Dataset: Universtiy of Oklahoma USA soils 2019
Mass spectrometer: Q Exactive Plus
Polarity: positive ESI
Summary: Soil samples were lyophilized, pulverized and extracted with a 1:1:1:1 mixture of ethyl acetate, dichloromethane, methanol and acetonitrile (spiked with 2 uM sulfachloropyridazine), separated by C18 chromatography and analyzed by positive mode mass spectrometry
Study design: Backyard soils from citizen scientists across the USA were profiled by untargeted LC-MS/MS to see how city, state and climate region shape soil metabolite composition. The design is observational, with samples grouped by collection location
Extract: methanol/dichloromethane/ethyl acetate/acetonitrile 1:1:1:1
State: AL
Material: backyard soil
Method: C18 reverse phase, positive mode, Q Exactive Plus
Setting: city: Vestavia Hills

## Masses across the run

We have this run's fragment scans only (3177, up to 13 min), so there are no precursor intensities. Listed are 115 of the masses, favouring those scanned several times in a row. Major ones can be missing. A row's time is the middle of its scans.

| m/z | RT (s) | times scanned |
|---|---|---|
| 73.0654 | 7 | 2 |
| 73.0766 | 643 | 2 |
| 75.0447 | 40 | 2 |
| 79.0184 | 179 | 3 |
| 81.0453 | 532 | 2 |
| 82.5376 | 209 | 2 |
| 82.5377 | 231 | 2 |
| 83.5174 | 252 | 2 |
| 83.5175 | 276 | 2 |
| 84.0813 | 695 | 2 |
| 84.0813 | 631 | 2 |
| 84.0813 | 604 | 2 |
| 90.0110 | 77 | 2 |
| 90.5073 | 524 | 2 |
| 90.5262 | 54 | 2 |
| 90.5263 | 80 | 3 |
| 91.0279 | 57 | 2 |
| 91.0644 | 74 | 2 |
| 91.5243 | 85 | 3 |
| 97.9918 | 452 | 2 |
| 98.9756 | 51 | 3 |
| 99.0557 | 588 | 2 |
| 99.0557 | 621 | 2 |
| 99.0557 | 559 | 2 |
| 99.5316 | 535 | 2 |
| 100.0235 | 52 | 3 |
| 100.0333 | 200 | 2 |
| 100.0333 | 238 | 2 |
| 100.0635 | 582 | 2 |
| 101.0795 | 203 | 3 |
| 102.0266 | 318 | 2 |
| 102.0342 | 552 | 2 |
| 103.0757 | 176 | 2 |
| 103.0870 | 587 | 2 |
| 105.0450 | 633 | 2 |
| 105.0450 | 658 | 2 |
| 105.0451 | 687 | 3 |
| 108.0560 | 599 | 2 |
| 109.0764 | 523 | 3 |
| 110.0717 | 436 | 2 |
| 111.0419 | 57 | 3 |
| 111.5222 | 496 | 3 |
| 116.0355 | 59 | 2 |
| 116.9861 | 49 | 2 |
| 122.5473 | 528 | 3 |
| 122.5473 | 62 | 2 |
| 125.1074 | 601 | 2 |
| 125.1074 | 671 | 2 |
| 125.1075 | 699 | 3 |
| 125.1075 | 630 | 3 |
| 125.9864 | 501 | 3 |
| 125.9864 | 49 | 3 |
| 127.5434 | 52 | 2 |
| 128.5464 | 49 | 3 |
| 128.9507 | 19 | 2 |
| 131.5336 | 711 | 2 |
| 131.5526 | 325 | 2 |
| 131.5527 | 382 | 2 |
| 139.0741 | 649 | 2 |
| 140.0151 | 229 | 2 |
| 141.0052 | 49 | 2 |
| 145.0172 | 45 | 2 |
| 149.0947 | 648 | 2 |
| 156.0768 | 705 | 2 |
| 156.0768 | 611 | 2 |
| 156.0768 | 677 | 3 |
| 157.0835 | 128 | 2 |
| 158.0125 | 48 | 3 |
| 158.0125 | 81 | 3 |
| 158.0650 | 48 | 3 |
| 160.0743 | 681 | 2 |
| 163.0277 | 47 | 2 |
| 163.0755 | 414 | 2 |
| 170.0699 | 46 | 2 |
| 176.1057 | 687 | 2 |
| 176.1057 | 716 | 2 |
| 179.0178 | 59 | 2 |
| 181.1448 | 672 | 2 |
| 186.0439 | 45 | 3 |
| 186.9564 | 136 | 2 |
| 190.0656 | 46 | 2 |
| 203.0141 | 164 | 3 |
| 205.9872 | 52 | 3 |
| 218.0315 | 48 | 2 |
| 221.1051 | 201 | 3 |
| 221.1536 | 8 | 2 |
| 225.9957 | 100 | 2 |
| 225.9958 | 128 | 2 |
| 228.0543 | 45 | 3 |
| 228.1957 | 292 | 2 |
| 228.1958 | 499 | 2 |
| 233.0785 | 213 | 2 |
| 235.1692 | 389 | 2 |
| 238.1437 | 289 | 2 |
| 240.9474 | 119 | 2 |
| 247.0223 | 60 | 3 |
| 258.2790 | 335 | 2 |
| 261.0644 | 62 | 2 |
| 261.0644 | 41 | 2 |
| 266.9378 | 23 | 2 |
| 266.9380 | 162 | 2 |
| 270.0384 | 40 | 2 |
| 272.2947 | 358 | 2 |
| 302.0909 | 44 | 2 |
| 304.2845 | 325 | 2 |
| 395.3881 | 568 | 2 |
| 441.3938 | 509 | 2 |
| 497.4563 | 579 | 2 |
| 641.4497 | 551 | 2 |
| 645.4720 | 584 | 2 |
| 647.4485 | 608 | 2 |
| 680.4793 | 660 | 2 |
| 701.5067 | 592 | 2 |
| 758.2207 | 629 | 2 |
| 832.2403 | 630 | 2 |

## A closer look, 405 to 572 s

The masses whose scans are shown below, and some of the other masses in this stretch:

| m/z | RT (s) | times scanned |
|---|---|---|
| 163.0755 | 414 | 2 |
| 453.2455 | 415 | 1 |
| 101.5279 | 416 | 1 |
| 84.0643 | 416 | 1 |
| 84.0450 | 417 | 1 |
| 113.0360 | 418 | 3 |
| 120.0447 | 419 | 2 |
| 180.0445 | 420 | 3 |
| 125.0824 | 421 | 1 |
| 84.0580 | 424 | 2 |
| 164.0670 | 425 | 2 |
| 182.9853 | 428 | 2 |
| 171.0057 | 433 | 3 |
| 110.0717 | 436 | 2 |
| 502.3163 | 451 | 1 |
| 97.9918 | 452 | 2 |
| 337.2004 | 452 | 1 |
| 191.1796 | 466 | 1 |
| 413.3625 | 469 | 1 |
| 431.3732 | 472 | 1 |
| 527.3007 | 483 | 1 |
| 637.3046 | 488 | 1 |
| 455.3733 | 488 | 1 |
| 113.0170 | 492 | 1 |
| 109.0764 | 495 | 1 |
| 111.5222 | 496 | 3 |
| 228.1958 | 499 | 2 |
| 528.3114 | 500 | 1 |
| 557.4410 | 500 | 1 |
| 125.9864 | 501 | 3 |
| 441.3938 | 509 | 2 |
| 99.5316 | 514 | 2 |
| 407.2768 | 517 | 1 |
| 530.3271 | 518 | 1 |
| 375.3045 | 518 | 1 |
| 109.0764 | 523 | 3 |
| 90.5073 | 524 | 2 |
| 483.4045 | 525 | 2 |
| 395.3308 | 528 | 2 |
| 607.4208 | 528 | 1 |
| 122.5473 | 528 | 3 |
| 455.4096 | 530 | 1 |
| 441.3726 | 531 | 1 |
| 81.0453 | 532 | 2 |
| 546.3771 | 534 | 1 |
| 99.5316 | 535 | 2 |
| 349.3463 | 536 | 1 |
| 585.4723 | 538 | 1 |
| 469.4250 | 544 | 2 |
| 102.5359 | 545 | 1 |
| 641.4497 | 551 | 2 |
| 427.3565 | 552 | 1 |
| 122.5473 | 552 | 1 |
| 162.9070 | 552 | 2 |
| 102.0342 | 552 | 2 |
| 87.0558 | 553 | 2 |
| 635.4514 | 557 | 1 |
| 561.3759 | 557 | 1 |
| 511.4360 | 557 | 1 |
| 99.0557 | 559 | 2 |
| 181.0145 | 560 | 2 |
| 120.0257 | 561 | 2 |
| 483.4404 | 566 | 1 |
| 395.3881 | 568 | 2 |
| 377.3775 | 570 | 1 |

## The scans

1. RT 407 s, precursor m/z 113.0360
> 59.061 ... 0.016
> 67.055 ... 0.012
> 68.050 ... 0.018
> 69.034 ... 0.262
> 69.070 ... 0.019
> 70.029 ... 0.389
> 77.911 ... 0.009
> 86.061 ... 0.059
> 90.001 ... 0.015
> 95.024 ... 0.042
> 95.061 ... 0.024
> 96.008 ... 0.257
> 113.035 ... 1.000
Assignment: Tentatively Uracil, O=c1cc[nH]c(=O)[nH]1 (C4H4N2O2, [M+H]+). (p = 0.52).
Peak formulas, by exact mass:
113.035 C4H5N2O2+ (precursor)
96.008 C4H2NO2+
95.024 C4H3N2O+
70.029 C3H4NO+
Ranked candidates for C4H4N2O2 [M+H]+:
52% Uracil, O=c1cc[nH]c(=O)[nH]1
48% other

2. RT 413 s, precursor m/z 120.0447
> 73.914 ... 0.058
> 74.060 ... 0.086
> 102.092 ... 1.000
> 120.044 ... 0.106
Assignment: Tentative composition C7H6NO+.

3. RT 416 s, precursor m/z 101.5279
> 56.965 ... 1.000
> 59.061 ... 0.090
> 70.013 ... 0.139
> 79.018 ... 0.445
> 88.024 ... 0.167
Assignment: No annotation.

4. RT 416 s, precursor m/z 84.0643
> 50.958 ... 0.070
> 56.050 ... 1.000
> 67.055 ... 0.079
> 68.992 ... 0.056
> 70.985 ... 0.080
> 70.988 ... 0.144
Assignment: No annotation.

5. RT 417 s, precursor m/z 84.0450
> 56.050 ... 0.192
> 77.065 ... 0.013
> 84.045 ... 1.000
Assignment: Ion C4H6NO+, likely [M+H]+ of C4H5NO; structure open. (p = 0.87).
Peak formulas, by exact mass:
84.045 C4H6NO+ (precursor)
56.050 C3H6N+

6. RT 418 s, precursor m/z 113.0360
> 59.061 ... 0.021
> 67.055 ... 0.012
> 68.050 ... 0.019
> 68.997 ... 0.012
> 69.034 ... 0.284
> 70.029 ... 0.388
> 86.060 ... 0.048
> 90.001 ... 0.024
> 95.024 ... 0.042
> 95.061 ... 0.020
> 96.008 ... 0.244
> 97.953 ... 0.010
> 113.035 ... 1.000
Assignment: Tentatively Uracil, O=c1cc[nH]c(=O)[nH]1 (C4H4N2O2, [M+H]+). (p = 0.52).
Peak formulas, by exact mass:
113.035 C4H5N2O2+ (precursor)
96.008 C4H2NO2+
95.024 C4H3N2O+
70.029 C3H4NO+
Ranked candidates for C4H4N2O2 [M+H]+:
52% Uracil, O=c1cc[nH]c(=O)[nH]1
48% other

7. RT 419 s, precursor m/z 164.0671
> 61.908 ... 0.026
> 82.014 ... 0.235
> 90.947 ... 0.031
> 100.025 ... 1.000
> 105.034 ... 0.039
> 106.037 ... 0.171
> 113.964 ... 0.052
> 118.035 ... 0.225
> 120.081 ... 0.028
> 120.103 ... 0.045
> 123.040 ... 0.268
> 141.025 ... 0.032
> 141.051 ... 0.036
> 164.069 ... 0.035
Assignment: Reads as magnesium adduct ion (MgC6H10N3O+). (p = 0.56)

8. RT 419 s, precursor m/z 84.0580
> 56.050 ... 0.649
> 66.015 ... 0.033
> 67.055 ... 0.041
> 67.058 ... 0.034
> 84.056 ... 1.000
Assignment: Ion C3H6N3+, likely [M+H]+ of C3H5N3; structure open.

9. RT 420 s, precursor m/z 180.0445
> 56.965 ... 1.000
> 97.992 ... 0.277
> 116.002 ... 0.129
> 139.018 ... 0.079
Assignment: Reads as calcium adduct ion (CaC6H10N3O+). (p = 0.90)

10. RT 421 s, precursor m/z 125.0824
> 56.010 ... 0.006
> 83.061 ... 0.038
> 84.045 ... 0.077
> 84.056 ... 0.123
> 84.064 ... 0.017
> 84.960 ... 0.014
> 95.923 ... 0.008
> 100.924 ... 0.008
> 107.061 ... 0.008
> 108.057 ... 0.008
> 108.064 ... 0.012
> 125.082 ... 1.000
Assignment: Fragments with one fitting formula: 84.045 C4H6NO+, 83.061 C4H7N2+.

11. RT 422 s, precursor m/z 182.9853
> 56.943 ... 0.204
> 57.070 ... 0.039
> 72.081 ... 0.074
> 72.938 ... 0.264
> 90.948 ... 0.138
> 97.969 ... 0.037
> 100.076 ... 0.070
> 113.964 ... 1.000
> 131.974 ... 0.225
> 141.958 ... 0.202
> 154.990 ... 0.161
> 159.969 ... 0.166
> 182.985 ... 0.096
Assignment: Reads as inorganic or metal-containing ion. (p = 0.80)

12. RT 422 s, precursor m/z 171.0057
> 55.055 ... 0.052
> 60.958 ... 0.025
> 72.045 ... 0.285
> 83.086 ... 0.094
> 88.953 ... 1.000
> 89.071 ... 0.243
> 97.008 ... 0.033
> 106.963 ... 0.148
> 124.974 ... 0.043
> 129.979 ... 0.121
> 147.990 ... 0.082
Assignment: Ion formula C8H4NaO3+; adduct and structure open. Another ion of the same compound would help confirm this. Much of the strong signal is not assigned to this ion.

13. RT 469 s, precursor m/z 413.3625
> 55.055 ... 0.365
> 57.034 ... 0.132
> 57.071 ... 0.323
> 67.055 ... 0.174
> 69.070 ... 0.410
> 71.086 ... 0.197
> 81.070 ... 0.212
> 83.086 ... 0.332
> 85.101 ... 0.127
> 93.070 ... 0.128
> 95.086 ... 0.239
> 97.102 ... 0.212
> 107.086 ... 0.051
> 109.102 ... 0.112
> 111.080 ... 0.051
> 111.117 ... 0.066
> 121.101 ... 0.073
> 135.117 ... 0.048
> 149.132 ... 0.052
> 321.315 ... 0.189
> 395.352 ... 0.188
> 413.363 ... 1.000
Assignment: Ion formula C25H49O4+; adduct and structure open. (p = 1.00).
Peak formulas, by exact mass:
413.363 C25H49O4+ (precursor)
395.352 C25H47O3+
321.315 C22H41O+
149.132 C11H17+
135.117 C10H15+
121.101 C9H13+
111.117 C8H15+
111.080 C7H11O+
109.102 C8H13+
107.086 C8H11+
97.102 C7H13+
95.086 C7H11+
93.070 C7H9+
85.101 C6H13+
83.086 C6H11+
81.070 C6H9+
71.086 C5H11+
69.070 C5H9+
67.055 C5H7+
57.071 C4H9+
57.034 C3H5O+
55.055 C4H7+

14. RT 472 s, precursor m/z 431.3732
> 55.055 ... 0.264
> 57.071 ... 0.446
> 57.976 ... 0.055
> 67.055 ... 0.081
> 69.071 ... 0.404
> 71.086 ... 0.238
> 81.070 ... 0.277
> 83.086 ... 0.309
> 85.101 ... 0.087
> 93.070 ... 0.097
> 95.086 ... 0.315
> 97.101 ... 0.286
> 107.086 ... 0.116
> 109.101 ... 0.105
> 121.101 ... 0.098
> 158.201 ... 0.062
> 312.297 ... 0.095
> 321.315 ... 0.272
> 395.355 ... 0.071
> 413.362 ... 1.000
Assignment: Tentatively the lipid MG 22:0;O (C25H50O5, [M+H]+). (p = 0.54).
Peak formulas, by exact mass:
413.362 C25H49O4+
395.355 C25H47O3+
321.315 C22H41O+
121.101 C9H13+
109.101 C8H13+
107.086 C8H11+
97.101 C7H13+
95.086 C7H11+
93.070 C7H9+
85.101 C6H13+
83.086 C6H11+
81.070 C6H9+
71.086 C5H11+
69.071 C5H9+
67.055 C5H7+
57.071 C4H9+
55.055 C4H7+

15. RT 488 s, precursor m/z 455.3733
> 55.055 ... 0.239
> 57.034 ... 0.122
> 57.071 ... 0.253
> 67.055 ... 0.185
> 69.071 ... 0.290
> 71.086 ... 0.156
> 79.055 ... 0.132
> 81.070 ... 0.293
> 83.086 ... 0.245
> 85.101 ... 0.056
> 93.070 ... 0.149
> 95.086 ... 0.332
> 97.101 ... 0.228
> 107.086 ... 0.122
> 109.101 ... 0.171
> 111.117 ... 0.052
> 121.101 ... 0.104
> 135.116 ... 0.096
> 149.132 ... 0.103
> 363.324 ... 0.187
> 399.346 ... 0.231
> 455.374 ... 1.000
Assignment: Formula C27H50O5 ([M+H]+), rings plus double bonds: 3. No structure assigned.
Peak formulas, by exact mass:
455.374 C27H51O5+ (precursor)
399.346 C24H47O4+
135.116 C10H15+
121.101 C9H13+
111.117 C8H15+
109.101 C8H13+
107.086 C8H11+
97.101 C7H13+
95.086 C7H11+
93.070 C7H9+
85.101 C6H13+
83.086 C6H11+
81.070 C6H9+
79.055 C6H7+
71.086 C5H11+
69.071 C5H9+
67.055 C5H7+
57.071 C4H9+
57.034 C3H5O+
55.055 C4H7+

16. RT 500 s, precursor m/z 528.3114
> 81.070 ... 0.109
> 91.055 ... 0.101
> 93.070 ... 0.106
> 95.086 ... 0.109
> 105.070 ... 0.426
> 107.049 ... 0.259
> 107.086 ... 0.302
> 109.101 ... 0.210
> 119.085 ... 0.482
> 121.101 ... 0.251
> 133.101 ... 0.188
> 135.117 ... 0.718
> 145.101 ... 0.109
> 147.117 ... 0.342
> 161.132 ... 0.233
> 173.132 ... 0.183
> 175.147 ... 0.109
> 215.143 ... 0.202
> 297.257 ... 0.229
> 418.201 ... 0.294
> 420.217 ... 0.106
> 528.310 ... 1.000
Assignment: Ion C34H42NO4+, likely [M+H]+ of C34H41NO4; structure open. (p = 0.93).
Peak formulas, by exact mass:
528.310 C34H42NO4+ (precursor)
420.217 C26H30NO4+
418.201 C26H28NO4+
297.257 C22H33+
215.143 C15H19O+
161.132 C12H17+
147.117 C11H15+
145.101 C11H13+
135.117 C10H15+
133.101 C10H13+
121.101 C9H13+
119.085 C9H11+
109.101 C8H13+
107.086 C8H11+
107.049 C7H7O+
105.070 C8H9+
95.086 C7H11+
93.070 C7H9+
91.055 C7H7+
81.070 C6H9+
Ranked candidates for C34H41NO4 [M+H]+:
11% Phomapyrrolidone B, CC1=CC2(C)C(=C(C)C3C4CC(C)CC(C)C4C4Oc5ccc(cc5)CC5C(O)=NC(=O)C5C(=O)C2C43)C1C
89% other

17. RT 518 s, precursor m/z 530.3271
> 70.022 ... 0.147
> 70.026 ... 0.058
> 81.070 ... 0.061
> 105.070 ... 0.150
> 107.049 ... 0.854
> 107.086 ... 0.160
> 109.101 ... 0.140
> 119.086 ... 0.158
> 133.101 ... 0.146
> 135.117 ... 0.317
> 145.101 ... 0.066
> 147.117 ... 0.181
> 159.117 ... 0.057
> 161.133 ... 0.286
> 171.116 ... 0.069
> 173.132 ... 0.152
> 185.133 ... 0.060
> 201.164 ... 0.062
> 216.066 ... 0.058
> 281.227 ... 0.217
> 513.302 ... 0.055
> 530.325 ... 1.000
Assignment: Ion formula C34H44NO4+; adduct and structure open. (p = 0.91).
Peak formulas, by exact mass:
530.325 C34H44NO4+ (precursor)
513.302 C34H41O4+
281.227 C21H29+
216.066 C12H10NO3+
201.164 C15H21+
185.133 C14H17+
173.132 C13H17+
171.116 C13H15+
161.133 C12H17+
159.117 C12H15+
147.117 C11H15+
145.101 C11H13+
135.117 C10H15+
133.101 C10H13+
119.086 C9H11+
109.101 C8H13+
107.086 C8H11+
107.049 C7H7O+
105.070 C8H9+
81.070 C6H9+

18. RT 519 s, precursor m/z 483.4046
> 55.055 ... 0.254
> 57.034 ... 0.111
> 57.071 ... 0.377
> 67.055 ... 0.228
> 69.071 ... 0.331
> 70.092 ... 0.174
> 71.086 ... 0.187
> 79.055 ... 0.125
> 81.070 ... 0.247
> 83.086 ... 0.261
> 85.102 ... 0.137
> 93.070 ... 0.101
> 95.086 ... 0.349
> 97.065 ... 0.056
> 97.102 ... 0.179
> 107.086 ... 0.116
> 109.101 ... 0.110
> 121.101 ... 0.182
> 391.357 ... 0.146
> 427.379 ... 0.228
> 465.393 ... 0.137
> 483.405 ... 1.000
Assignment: C29H55O5+ fits the precursor's mass; [M+H]+ of C29H54O5. Structure not assigned.
Peak formulas, by exact mass:
483.405 C29H55O5+ (precursor)
465.393 C29H53O4+
427.379 C26H51O4+
391.357 C26H47O2+
121.101 C9H13+
109.101 C8H13+
107.086 C8H11+
97.102 C7H13+
97.065 C6H9O+
95.086 C7H11+
93.070 C7H9+
85.102 C6H13+
83.086 C6H11+
81.070 C6H9+
79.055 C6H7+
71.086 C5H11+
69.071 C5H9+
67.055 C5H7+
57.071 C4H9+
57.034 C3H5O+
55.055 C4H7+

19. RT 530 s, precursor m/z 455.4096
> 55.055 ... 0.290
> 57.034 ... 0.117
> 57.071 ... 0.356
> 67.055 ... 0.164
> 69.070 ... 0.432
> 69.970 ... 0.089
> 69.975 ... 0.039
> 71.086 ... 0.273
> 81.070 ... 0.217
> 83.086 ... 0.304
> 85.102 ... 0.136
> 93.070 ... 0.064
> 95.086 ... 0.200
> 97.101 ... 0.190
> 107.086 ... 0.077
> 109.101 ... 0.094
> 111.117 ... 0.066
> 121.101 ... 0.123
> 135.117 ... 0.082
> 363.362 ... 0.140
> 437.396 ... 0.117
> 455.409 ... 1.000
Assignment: Level 3: related to MG 24:1, with +CH2 (+14.0157 Da). (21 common, 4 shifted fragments) Ion C28H55O4+, neutral C28H54O4. Likely change: one more CH2 (methylated form or homolog). Treat the relationship as a lead only.
Peak formulas, by exact mass:
455.409 C28H55O4+ (precursor)
135.117 C10H15+
121.101 C9H13+
111.117 C8H15+
109.101 C8H13+
107.086 C8H11+
97.101 C7H13+
95.086 C7H11+
93.070 C7H9+
85.102 C6H13+
83.086 C6H11+
81.070 C6H9+
71.086 C5H11+
69.070 C5H9+
67.055 C5H7+
57.071 C4H9+
57.034 C3H5O+
55.055 C4H7+

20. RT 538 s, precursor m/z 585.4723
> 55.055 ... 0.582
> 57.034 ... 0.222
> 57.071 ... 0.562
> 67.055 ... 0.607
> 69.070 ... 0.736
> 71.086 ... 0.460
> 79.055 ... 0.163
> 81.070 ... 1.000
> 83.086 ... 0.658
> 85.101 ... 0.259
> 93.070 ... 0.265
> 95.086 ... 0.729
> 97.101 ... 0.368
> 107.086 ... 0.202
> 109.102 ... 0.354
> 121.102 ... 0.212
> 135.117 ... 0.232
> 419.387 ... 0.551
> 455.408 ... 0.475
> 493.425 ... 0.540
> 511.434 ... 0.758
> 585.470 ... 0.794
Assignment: Tentative composition C34H65O7+. (p = 0.63).
Peak formulas, by exact mass:
585.470 C34H65O7+ (precursor)
511.434 C31H59O5+
493.425 C31H57O4+
455.408 C28H55O4+
419.387 C28H51O2+
135.117 C10H15+
121.102 C9H13+
109.102 C8H13+
107.086 C8H11+
97.101 C7H13+
95.086 C7H11+
93.070 C7H9+
85.101 C6H13+
83.086 C6H11+
81.070 C6H9+
79.055 C6H7+
71.086 C5H11+
69.070 C5H9+
67.055 C5H7+
57.071 C4H9+
57.034 C3H5O+
55.055 C4H7+

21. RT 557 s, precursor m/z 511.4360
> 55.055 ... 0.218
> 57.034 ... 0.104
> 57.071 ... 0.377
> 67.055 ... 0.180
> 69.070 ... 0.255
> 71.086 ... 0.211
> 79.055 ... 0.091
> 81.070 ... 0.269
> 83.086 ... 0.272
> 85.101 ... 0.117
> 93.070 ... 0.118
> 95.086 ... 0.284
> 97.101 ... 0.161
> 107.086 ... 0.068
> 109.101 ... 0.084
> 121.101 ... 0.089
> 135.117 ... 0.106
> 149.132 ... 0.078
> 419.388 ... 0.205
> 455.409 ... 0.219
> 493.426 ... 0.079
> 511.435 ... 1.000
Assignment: Tentative composition C31H59O5+. (p = 0.53).
Peak formulas, by exact mass:
511.435 C31H59O5+ (precursor)
493.426 C31H57O4+
455.409 C28H55O4+
419.388 C28H51O2+
149.132 C11H17+
135.117 C10H15+
121.101 C9H13+
109.101 C8H13+
107.086 C8H11+
97.101 C7H13+
95.086 C7H11+
93.070 C7H9+
85.101 C6H13+
83.086 C6H11+
81.070 C6H9+
79.055 C6H7+
71.086 C5H11+
69.070 C5H9+
67.055 C5H7+
57.071 C4H9+
57.034 C3H5O+
55.055 C4H7+

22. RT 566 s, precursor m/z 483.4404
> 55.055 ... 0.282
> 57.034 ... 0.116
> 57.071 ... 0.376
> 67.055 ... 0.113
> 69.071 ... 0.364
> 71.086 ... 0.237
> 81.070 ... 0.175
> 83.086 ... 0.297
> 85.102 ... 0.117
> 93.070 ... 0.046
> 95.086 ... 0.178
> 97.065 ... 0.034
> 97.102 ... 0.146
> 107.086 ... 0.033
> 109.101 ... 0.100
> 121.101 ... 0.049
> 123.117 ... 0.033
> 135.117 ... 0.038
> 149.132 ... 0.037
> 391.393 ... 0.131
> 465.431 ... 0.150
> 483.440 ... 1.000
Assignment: Tentatively the lipid MG 27:1 (C30H58O4, [M+H]+). (p = 0.87).
Peak formulas, by exact mass:
483.440 C30H59O4+ (precursor)
465.431 C30H57O3+
391.393 C27H51O+
135.117 C10H15+
123.117 C9H15+
121.101 C9H13+
109.101 C8H13+
107.086 C8H11+
97.102 C7H13+
97.065 C6H9O+
95.086 C7H11+
93.070 C7H9+
85.102 C6H13+
83.086 C6H11+
81.070 C6H9+
71.086 C5H11+
69.071 C5H9+
67.055 C5H7+
57.071 C4H9+
57.034 C3H5O+
55.055 C4H7+

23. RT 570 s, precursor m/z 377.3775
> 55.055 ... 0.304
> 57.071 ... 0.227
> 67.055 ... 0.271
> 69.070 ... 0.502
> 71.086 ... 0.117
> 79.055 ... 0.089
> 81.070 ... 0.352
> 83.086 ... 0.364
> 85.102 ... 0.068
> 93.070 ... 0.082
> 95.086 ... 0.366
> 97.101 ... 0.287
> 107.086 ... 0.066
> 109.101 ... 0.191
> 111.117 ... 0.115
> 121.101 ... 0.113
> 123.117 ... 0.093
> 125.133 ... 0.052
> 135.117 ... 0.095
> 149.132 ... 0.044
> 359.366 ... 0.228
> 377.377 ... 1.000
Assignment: Tentative composition C26H49O+. Another ion of the same compound would help confirm this. (p = 0.87).
Peak formulas, by exact mass:
377.377 C26H49O+ (precursor)
359.366 C26H47+
149.132 C11H17+
135.117 C10H15+
125.133 C9H17+
123.117 C9H15+
121.101 C9H13+
111.117 C8H15+
109.101 C8H13+
107.086 C8H11+
97.101 C7H13+
95.086 C7H11+
93.070 C7H9+
85.102 C6H13+
83.086 C6H11+
81.070 C6H9+
79.055 C6H7+
71.086 C5H11+
69.070 C5H9+
67.055 C5H7+
57.071 C4H9+
55.055 C4H7+

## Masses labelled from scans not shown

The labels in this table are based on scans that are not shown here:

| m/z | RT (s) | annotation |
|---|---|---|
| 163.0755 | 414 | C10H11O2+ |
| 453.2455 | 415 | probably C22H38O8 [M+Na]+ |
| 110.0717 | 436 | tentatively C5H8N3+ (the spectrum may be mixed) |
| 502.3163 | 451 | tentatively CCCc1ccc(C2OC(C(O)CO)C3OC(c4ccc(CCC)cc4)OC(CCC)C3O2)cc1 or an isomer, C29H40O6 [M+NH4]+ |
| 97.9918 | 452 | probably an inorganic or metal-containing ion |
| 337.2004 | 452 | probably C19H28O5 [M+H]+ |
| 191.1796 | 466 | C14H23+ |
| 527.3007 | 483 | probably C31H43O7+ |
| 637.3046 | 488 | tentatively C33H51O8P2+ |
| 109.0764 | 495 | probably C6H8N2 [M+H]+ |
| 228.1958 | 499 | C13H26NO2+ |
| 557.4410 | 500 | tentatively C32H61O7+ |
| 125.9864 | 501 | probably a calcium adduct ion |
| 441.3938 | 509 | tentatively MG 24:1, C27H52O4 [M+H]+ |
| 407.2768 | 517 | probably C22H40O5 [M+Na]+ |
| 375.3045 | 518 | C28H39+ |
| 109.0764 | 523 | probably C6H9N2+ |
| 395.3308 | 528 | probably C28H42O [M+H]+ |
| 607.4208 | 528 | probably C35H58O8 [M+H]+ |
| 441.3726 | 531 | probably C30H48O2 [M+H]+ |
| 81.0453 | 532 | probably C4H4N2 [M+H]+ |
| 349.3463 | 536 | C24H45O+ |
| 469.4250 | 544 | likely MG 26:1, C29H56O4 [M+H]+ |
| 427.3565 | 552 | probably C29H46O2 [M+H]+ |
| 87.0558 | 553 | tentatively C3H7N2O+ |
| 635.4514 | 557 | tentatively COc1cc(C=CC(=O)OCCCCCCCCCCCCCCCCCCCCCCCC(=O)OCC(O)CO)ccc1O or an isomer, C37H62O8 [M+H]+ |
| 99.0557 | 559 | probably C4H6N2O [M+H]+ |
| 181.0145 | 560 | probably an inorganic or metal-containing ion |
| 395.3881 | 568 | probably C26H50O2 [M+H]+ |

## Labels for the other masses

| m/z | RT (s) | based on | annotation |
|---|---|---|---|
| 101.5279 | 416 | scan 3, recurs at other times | unknown (perhaps background, or a peak's tail) |
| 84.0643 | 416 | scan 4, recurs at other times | unknown (perhaps background, or a peak's tail) |
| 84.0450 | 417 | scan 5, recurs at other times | probably C4H5NO [M+H]+ (perhaps background, or a peak's tail) |
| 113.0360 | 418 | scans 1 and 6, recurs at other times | tentatively Uracil, C4H4N2O2 [M+H]+ (perhaps background, or a peak's tail) |
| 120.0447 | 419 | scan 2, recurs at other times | tentatively C7H6NO+ (perhaps background, or a peak's tail) |
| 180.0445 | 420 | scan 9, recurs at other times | probably a calcium adduct ion (perhaps background, or a peak's tail) |
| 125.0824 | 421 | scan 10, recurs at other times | unknown (perhaps background, or a peak's tail) |
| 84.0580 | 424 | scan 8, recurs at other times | probably C3H5N3 [M+H]+ (perhaps background, or a peak's tail) |
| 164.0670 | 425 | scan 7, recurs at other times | probably a magnesium adduct ion (perhaps background, or a peak's tail) |
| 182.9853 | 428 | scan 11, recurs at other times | probably an inorganic or metal-containing ion (perhaps background, or a peak's tail) |
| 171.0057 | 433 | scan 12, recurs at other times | probably C8H4NaO3+ (the spectrum may be mixed) (perhaps background, or a peak's tail) |
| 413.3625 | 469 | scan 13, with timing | probably [M+H-H2O]+ of the molecule that gives 431.3732 (tentatively MG 22:0;O) |
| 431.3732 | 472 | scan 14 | tentatively MG 22:0;O, C25H50O5 [M+H]+ |
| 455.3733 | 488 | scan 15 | probably C27H50O5 [M+H]+ |
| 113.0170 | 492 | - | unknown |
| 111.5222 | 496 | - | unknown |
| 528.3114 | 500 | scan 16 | probably C34H41NO4 [M+H]+ |
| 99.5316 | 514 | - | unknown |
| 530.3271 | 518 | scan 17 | C34H44NO4+ |
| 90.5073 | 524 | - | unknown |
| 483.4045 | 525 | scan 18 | probably C29H54O5 [M+H]+ |
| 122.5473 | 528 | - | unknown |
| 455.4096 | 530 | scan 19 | C28H55O4+ |
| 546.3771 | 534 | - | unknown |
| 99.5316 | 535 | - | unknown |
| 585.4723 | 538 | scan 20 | tentatively C34H65O7+ |
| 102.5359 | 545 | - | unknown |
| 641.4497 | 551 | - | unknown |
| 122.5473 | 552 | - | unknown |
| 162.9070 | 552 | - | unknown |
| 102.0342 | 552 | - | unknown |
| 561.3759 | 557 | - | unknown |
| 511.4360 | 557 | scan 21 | tentatively C31H59O5+ |
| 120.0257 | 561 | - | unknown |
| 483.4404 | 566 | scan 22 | tentatively MG 27:1, C30H58O4 [M+H]+ |
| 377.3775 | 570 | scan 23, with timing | probably [M+H-H2O]+ of the molecule that gives 395.3881 (C26H50O2) |

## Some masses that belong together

- At 472 s, 2 masses probably come from one molecule, tentatively MG 22:0;O (C25H50O5): 431.3732 [M+H]+ and 413.3625 [M+H-H2O]+.
- At 568 s, 2 masses probably come from one molecule, C26H50O2: 395.3881 [M+H]+ and 377.3775 [M+H-H2O]+.